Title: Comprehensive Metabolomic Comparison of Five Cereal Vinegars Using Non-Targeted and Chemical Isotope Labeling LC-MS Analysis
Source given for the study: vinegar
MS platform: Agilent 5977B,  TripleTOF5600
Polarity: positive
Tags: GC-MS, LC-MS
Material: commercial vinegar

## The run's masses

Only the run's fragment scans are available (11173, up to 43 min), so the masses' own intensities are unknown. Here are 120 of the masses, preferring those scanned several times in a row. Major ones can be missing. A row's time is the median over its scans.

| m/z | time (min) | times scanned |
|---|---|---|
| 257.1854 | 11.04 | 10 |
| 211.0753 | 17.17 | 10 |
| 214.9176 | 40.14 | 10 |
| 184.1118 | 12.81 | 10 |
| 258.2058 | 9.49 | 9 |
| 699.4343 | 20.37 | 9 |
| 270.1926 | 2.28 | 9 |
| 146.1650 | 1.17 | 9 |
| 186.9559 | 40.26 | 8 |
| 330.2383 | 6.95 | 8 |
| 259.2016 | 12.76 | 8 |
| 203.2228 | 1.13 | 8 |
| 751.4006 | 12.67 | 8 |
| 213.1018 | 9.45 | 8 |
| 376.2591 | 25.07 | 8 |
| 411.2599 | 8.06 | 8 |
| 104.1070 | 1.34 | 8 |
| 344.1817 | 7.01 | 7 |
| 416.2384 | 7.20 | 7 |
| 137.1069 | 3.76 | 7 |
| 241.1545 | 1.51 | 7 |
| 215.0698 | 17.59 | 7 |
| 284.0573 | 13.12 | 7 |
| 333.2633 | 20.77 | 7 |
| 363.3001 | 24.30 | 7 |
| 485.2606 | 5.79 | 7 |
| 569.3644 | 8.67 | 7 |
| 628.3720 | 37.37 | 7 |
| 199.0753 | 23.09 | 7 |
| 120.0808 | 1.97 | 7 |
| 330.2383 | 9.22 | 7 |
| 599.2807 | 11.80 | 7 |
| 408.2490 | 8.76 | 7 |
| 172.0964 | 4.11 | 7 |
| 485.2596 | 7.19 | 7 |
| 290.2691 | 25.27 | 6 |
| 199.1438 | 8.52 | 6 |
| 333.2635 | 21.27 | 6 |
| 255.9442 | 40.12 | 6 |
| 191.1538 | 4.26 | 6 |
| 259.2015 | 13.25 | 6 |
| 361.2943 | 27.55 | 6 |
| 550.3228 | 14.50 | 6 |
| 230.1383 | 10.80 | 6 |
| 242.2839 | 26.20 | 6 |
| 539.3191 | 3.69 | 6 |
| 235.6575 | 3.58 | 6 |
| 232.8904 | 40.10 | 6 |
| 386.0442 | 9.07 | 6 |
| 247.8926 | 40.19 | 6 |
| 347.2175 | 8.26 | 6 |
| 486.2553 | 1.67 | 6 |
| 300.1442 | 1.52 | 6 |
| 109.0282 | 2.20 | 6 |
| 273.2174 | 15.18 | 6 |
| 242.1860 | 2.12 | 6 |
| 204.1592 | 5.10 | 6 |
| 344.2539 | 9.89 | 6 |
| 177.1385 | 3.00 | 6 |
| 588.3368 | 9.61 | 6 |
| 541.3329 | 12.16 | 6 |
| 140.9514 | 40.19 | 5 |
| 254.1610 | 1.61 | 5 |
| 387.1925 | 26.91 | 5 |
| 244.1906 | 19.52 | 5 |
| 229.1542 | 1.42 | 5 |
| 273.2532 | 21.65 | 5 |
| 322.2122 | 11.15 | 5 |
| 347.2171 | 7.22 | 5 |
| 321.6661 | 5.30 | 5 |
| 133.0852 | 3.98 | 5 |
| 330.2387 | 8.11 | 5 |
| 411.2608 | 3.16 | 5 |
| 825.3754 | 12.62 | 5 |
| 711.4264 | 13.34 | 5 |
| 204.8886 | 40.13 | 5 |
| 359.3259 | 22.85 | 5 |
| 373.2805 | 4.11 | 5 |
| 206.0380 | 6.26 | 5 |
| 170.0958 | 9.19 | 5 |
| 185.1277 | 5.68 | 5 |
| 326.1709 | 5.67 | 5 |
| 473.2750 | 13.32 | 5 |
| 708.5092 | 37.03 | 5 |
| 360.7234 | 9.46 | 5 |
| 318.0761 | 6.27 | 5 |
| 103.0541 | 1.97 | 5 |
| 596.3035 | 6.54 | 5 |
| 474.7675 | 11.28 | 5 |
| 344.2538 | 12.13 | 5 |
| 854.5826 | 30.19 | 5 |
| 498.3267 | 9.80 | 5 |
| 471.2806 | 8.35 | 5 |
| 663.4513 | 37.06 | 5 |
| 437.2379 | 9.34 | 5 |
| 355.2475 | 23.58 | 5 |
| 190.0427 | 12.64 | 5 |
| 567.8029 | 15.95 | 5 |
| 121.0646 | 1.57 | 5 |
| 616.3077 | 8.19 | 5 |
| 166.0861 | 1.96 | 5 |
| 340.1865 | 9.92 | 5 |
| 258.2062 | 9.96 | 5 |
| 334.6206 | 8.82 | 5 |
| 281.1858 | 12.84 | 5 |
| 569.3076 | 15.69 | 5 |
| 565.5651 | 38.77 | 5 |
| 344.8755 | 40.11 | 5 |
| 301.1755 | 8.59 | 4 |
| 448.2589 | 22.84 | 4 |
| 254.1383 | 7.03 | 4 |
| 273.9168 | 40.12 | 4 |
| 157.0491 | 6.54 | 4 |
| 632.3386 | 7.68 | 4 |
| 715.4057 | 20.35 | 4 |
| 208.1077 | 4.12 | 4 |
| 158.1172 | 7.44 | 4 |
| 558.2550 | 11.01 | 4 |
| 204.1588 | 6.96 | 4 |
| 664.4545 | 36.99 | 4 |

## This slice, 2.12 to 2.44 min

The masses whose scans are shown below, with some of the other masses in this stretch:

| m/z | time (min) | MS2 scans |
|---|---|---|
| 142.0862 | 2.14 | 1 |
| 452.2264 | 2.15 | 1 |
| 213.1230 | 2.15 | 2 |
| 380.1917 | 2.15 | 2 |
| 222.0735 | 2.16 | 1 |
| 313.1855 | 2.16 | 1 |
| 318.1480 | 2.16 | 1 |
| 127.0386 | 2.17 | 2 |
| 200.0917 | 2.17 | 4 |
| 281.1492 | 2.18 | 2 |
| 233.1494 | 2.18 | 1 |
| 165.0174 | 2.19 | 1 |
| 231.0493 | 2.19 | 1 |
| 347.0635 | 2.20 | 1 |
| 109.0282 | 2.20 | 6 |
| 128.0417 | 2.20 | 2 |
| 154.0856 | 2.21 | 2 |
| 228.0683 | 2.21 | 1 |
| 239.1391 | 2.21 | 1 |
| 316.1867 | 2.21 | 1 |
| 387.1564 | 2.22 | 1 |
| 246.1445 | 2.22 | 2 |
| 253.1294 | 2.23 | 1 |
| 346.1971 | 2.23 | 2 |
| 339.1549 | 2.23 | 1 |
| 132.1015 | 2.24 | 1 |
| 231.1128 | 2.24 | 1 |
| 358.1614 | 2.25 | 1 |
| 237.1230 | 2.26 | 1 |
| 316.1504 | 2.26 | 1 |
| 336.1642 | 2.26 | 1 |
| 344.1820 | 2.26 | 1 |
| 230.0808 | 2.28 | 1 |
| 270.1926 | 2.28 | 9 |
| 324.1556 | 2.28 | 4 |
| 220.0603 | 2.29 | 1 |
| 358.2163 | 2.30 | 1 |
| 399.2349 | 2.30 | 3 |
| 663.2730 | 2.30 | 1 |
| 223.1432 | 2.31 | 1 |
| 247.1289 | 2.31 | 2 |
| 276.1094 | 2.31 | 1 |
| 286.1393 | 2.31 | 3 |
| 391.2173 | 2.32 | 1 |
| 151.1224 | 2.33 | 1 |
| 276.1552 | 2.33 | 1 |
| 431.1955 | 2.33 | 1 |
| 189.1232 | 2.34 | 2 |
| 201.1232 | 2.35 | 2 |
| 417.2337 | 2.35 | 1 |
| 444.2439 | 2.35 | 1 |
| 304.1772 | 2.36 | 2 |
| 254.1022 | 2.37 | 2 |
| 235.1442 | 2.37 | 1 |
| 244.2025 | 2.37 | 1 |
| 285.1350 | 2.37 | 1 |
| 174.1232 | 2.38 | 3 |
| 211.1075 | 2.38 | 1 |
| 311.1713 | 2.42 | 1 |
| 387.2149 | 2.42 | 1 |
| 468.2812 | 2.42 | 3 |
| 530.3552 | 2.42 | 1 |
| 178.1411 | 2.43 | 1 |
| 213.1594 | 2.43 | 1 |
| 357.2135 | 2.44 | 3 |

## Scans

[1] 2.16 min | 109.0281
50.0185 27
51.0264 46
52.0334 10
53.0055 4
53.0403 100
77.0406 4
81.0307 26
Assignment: Likely formula C6H4O2 ([M+H]+, ion C6H5O2+). Much of the strong signal is not assigned to this ion.

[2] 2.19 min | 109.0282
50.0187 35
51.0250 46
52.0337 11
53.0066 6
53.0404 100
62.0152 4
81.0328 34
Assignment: Likely formula C6H4O2 ([M+H]+, ion C6H5O2+). Much of the strong signal is not assigned to this ion.

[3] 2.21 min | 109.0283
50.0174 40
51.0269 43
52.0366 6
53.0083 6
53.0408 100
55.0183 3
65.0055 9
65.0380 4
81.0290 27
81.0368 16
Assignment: Likely formula C6H4O2 ([M+H]+, ion C6H5O2+). Much of the strong signal is not assigned to this ion.

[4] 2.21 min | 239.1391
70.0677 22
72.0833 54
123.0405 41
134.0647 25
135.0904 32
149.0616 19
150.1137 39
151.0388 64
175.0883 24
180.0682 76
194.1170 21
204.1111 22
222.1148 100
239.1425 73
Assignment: Formula: undetermined. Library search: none.

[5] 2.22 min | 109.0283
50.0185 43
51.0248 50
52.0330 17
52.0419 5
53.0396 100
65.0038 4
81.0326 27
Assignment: Likely formula C6H4O2 ([M+H]+, ion C6H5O2+). Estimated probability 0.82.
Peak assignments:
m/z 81.0326 C5H5O+
m/z 53.0396 C4H5+

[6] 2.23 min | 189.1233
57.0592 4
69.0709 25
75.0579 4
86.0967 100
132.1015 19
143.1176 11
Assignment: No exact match. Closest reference: Gly-Val, CC(C)C(NC(=O)CN)C(=O)O ([M+H]+ 175.1077), shifted by +14.0157 (+CH2). Likely C8H16N2O3, observed as [M+H]+. Suggests one more CH2 (methylated form or homolog).
Peak assignments:
m/z 143.1176 C7H15N2O+
m/z 132.1015 C6H14NO2+
m/z 86.0967 C5H12N+
m/z 69.0709 C5H9+

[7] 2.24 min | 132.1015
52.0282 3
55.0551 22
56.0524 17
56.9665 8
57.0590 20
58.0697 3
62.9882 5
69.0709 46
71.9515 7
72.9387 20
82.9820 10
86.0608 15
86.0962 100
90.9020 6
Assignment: The ion is C6H14NO2+. Possibly formed in the source. Estimated probability 0.94.
Peak assignments:
m/z 86.0962 C5H12N+
m/z 86.0608 C4H8NO+
m/z 69.0709 C5H9+
m/z 55.0551 C4H7+

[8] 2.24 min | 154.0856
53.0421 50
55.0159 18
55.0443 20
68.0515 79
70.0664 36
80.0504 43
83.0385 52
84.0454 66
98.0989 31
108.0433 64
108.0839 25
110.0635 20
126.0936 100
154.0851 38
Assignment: The ion is C8H12NO2+. Possibly formed in the source.

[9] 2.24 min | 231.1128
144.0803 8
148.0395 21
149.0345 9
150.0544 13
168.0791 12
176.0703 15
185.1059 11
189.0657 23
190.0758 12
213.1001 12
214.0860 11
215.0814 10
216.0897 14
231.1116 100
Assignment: Likely formula C13H14N2O2 ([M+H]+, ion C13H15N2O2+). Estimated probability 0.95.
Peak assignments:
m/z 231.1116 C13H15N2O2+ precursor
m/z 216.0897 C12H12N2O2+•
m/z 215.0814 C12H11N2O2+
m/z 214.0860 C13H12NO2+
m/z 189.0657 C10H9N2O2+
m/z 176.0703 C10H10NO2+
m/z 150.0544 C8H8NO2+
m/z 149.0345 C7H5N2O2+
m/z 148.0395 C8H6NO2+
m/z 144.0803 C10H10N+

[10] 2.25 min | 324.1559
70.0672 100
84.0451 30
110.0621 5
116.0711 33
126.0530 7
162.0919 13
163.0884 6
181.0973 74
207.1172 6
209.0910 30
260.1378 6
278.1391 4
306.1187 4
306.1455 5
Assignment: Likely formula C15H21N3O5 ([M+H]+, ion C15H22N3O5+). Estimated probability 0.93.
Peak assignments:
m/z 306.1455 C15H20N3O4+
m/z 209.0910 C10H13N2O3+
m/z 181.0973 C9H13N2O2+
m/z 162.0919 C10H12NO+
m/z 116.0711 C5H10NO2+
m/z 84.0451 C4H6NO+
Possible structures (probability):
O=C1CCC(C(=O)N2CCCC2C(=O)N2CCCC2C(=O)O)N1 as [M+H]+ (in silico), p=0.23
Glu-Pro-Pro, NC(CCC(=O)O)C(=O)N1CCCC1C(=O)N1CCCC1C(=O)O as [M+H-H2O]+, p=0.05
other, p=0.72

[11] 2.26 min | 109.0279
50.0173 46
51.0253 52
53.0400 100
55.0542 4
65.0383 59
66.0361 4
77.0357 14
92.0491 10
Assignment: Likely formula C6H4O2 ([M+H]+, ion C6H5O2+).

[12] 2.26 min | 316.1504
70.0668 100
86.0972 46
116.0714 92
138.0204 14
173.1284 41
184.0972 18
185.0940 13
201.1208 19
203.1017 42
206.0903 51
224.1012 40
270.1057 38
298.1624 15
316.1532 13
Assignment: Likely formula C13H21N3O6 ([M+H]+, ion C13H22N3O6+). Estimated probability 0.83.
Peak assignments:
m/z 316.1532 C13H22N3O6+ precursor
m/z 203.1017 C8H15N2O4+
m/z 185.0940 C11H11N3+•
m/z 184.0972 C9H14NO3+
m/z 173.1284 C8H17N2O2+
m/z 116.0714 C5H10NO2+
m/z 86.0972 C5H12N+

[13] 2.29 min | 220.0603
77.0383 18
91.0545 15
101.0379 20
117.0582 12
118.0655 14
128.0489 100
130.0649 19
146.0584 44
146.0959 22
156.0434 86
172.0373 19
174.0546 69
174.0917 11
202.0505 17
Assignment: Likely formula C11H9NO4 ([M+H]+, ion C11H10NO4+). Estimated probability 0.96.
Peak assignments:
m/z 202.0505 C11H8NO3+
m/z 174.0546 C10H8NO2+
m/z 130.0649 C9H8N+
m/z 128.0489 C9H6N+
m/z 118.0655 C8H8N+
m/z 117.0582 C8H7N+•
m/z 101.0379 C8H5+
m/z 91.0545 C7H7+
m/z 77.0383 C6H5+

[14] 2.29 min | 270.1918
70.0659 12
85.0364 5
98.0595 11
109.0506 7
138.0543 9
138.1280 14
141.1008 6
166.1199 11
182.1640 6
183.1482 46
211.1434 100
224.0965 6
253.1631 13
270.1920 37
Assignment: Likely formula C12H23N5O2 ([M+H]+, ion C12H24N5O2+). Estimated probability 0.94. Likely class: Carboxylic acids and derivatives.
Peak assignments:
m/z 270.1920 C12H24N5O2+ precursor
m/z 211.1434 C11H19N2O2+
m/z 138.1280 C9H16N+
m/z 138.0543 C7H8NO2+
m/z 109.0506 C4H5N4+
m/z 98.0595 C5H8NO+
m/z 70.0659 C4H8N+
Possible structures for C12H23N5O2 [M+H]+ (probability):
cyclo(L-Leu-Arg), CC(C)CC1NC(=O)C(CCCNC(=N)N)NC1=O, p=0.36
CCC(C)C1NC(=O)C(CCCNC(=N)N)NC1=O (in silico), p=0.08
other, p=0.56

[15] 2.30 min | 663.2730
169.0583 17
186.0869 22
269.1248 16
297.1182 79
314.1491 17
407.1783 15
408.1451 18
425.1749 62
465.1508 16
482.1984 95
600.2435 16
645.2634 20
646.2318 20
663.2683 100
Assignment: Losses from the precursor: H2O to 645.2634. Formula: undetermined. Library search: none.

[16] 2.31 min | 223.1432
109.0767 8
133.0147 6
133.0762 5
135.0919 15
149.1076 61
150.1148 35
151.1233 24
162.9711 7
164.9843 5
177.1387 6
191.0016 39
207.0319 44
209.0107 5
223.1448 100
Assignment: The ion is C12H19N2O2+. Estimated probability 1.00.
Peak assignments:
m/z 223.1448 C12H19N2O2+ precursor
m/z 177.1387 C11H17N2+
m/z 151.1233 C9H15N2+
m/z 150.1148 C9H14N2+•
m/z 149.1076 C9H13N2+
m/z 135.0919 C8H11N2+
m/z 133.0762 C8H9N2+
m/z 109.0767 C6H9N2+

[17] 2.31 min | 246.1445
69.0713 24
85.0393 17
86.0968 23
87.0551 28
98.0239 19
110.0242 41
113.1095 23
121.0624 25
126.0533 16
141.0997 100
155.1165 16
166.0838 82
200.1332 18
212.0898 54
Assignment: Likely formula C10H19N3O4 ([M+H]+, ion C10H20N3O4+).

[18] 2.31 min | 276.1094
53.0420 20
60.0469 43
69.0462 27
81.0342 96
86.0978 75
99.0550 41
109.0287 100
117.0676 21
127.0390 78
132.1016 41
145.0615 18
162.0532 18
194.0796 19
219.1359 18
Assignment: Low-mass fragments fit 99.0550 C4H7N2O+, 81.0342 C5H5O+. Candidate ion formulas, none certain: C12H14N5O3+ 0.13. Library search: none.

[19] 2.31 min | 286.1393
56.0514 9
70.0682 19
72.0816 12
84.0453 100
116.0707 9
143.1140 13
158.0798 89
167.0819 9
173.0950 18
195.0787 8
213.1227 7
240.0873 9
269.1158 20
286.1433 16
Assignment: The ion is C12H20N3O5+. This scan alone may not settle the call.

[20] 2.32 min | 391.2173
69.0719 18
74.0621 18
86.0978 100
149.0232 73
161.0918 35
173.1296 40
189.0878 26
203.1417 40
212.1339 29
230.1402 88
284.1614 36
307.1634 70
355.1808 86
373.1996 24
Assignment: Likely formula C16H30N4O7 ([M+H]+, ion C16H31N4O7+). Estimated probability 0.80. Likely class: Polypeptides.
Peak assignments:
m/z 284.1614 C13H22N3O4+
m/z 230.1402 C11H20NO4+
m/z 203.1417 C12H17N3+•
m/z 189.0878 C7H13N2O4+
m/z 173.1296 C8H17N2O2+
m/z 161.0918 C6H13N2O3+
m/z 149.0232 C8H5O3+

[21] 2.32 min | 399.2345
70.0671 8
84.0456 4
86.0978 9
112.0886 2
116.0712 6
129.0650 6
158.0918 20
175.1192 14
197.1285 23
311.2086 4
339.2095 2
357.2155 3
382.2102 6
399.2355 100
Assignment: The ion is C17H31N6O5+. Estimated probability 1.00. Likely class: Polypeptides.
Peak assignments:
m/z 399.2355 C17H31N6O5+ precursor
m/z 382.2102 C17H28N5O5+
m/z 357.2155 C16H29N4O5+
m/z 311.2086 C15H27N4O3+
m/z 197.1285 C10H17N2O2+
m/z 175.1192 C6H15N4O2+
m/z 158.0918 C6H12N3O2+
m/z 116.0712 C5H10NO2+
m/z 84.0456 C4H6NO+

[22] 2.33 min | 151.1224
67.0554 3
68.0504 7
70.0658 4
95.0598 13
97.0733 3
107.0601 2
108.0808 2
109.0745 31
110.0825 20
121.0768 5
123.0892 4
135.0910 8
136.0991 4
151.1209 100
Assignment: Losses from the precursor: C4H8 to 95.0598. Low-mass fragments fit 108.0808 C7H10N+, 107.0601 C6H7N2+, 70.0658 C4H8N+, 68.0504 C4H6N+, 67.0554 C5H7+. Formula: undetermined. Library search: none.

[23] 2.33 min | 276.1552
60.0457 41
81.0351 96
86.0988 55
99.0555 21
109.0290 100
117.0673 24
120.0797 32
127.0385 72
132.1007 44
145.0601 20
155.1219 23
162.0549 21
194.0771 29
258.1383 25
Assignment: Low-mass fragments fit 145.0601 C5H9N2O3+, 99.0555 C4H7N2O+. Formula: undetermined. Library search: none.

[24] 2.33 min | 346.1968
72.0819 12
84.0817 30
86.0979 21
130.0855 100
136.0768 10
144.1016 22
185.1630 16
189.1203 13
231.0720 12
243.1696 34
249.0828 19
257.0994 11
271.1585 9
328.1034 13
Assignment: Likely formula C15H27N3O6 ([M+H]+, ion C15H28N3O6+). Estimated probability 0.75.
Peak assignments:
m/z 257.0994 C10H15N3O5+•
m/z 243.1696 C12H23N2O3+
m/z 144.1016 C7H14NO2+
m/z 136.0768 C8H10NO+
m/z 130.0855 C6H12NO2+
m/z 84.0817 C5H10N+
m/z 72.0819 C4H10N+

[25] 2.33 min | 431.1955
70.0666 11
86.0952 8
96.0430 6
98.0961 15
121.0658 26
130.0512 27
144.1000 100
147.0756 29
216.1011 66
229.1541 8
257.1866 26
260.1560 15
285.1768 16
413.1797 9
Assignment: The ion at 216.1011 would be the monomer if this is a proton-bound dimer. Low-mass fragments fit 147.0756 C5H11N2O3+, 121.0658 C8H9O+, 98.0961 C6H12N+. Formula: undetermined. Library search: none.

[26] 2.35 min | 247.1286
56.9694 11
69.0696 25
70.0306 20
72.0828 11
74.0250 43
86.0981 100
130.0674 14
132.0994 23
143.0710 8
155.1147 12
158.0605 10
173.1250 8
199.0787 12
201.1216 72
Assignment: Low-mass fragments fit 143.0710 C7H11O3+, 69.0696 C5H9+. Formula: undetermined. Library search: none.

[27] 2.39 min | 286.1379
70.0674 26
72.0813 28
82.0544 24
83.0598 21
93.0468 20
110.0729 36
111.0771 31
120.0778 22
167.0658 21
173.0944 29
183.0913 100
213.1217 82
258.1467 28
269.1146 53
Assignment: Tentative composition C12H20N3O5+. This scan alone may not settle the call.

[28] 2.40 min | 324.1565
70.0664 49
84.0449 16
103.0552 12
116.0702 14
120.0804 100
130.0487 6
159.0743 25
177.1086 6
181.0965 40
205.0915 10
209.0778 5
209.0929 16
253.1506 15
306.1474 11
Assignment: Likely formula C15H21N3O5 ([M+H]+, ion C15H22N3O5+). This scan alone may not settle the call. Estimated probability 0.71.
Peak assignments:
m/z 306.1474 C15H20N3O4+
m/z 209.0929 C10H13N2O3+
m/z 181.0965 C9H13N2O2+
m/z 120.0804 C8H10N+
m/z 116.0702 C5H10NO2+
m/z 103.0552 C8H7+
m/z 84.0449 C4H6NO+
m/z 70.0664 C4H8N+
Possible structures (probability):
O=C1CCC(C(=O)N2CCCC2C(=O)N2CCCC2C(=O)O)N1 as [M+H]+ (in silico), p=0.16
Glu-Pro-Pro, NC(CCC(=O)O)C(=O)N1CCCC1C(=O)N1CCCC1C(=O)O as [M+H-H2O]+, p=0.04
other, p=0.80

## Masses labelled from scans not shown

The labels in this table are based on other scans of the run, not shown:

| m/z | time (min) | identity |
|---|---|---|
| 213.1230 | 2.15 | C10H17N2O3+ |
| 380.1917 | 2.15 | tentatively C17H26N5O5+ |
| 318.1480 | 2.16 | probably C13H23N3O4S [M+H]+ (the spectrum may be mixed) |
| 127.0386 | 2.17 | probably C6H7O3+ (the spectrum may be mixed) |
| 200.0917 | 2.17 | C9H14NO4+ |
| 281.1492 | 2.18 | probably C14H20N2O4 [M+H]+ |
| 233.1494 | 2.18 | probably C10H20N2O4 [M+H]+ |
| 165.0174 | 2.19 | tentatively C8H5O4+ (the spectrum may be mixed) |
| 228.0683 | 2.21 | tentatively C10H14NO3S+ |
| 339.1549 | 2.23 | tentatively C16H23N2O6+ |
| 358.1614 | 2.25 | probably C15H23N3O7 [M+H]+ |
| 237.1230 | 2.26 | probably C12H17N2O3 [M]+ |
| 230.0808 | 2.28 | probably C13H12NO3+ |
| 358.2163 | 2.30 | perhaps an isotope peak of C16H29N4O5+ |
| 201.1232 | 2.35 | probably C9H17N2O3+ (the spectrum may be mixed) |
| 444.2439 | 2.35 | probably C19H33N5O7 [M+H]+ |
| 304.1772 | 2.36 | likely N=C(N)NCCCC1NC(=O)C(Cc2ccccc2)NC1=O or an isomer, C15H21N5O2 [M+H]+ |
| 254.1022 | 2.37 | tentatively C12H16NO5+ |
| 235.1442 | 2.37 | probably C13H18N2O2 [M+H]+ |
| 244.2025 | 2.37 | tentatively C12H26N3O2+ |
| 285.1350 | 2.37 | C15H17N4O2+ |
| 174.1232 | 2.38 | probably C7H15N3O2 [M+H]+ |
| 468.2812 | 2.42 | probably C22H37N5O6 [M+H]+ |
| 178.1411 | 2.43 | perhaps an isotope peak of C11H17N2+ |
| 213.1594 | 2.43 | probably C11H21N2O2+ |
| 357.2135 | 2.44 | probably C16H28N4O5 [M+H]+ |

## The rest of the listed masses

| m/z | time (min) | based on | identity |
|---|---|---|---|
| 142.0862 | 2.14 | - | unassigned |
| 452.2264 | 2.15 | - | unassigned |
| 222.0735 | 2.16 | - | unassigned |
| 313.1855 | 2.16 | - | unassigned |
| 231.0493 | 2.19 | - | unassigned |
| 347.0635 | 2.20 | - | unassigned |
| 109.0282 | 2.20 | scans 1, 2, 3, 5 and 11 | probably C6H4O2 [M+H]+ (the spectrum may be mixed) |
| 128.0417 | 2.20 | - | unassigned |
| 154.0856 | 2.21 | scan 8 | probably C8H12NO2+ |
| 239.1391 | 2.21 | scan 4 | unassigned |
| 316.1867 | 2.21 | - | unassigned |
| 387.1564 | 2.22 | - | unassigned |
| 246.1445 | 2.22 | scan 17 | probably C10H19N3O4 [M+H]+ |
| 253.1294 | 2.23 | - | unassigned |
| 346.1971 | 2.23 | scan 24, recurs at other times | probably C15H27N3O6 [M+H]+ (perhaps background, or a peak's tail) |
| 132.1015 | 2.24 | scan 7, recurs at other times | probably C6H14NO2+ (perhaps background, or a peak's tail) |
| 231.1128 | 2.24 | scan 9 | probably C13H14N2O2 [M+H]+ |
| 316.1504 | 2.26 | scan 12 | probably C13H21N3O6 [M+H]+ |
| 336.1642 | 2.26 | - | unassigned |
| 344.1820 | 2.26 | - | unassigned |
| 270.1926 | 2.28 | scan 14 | probably C12H23N5O2 [M+H]+ |
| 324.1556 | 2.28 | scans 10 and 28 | probably C15H21N3O5 [M+H]+ |
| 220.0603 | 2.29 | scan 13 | probably C11H9NO4 [M+H]+ |
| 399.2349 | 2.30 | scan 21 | C17H31N6O5+ |
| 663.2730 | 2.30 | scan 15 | unassigned |
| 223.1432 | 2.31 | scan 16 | C12H19N2O2+ |
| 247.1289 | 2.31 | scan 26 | unassigned |
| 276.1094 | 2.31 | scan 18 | unassigned |
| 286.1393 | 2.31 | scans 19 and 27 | probably C12H20N3O5+ |
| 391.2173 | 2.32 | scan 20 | probably C16H30N4O7 [M+H]+ |
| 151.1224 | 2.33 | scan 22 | unassigned |
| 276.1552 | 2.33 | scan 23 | unassigned |
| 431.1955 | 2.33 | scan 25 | unassigned |
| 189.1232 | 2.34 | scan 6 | probably C8H16N2O3 [M+H]+ |
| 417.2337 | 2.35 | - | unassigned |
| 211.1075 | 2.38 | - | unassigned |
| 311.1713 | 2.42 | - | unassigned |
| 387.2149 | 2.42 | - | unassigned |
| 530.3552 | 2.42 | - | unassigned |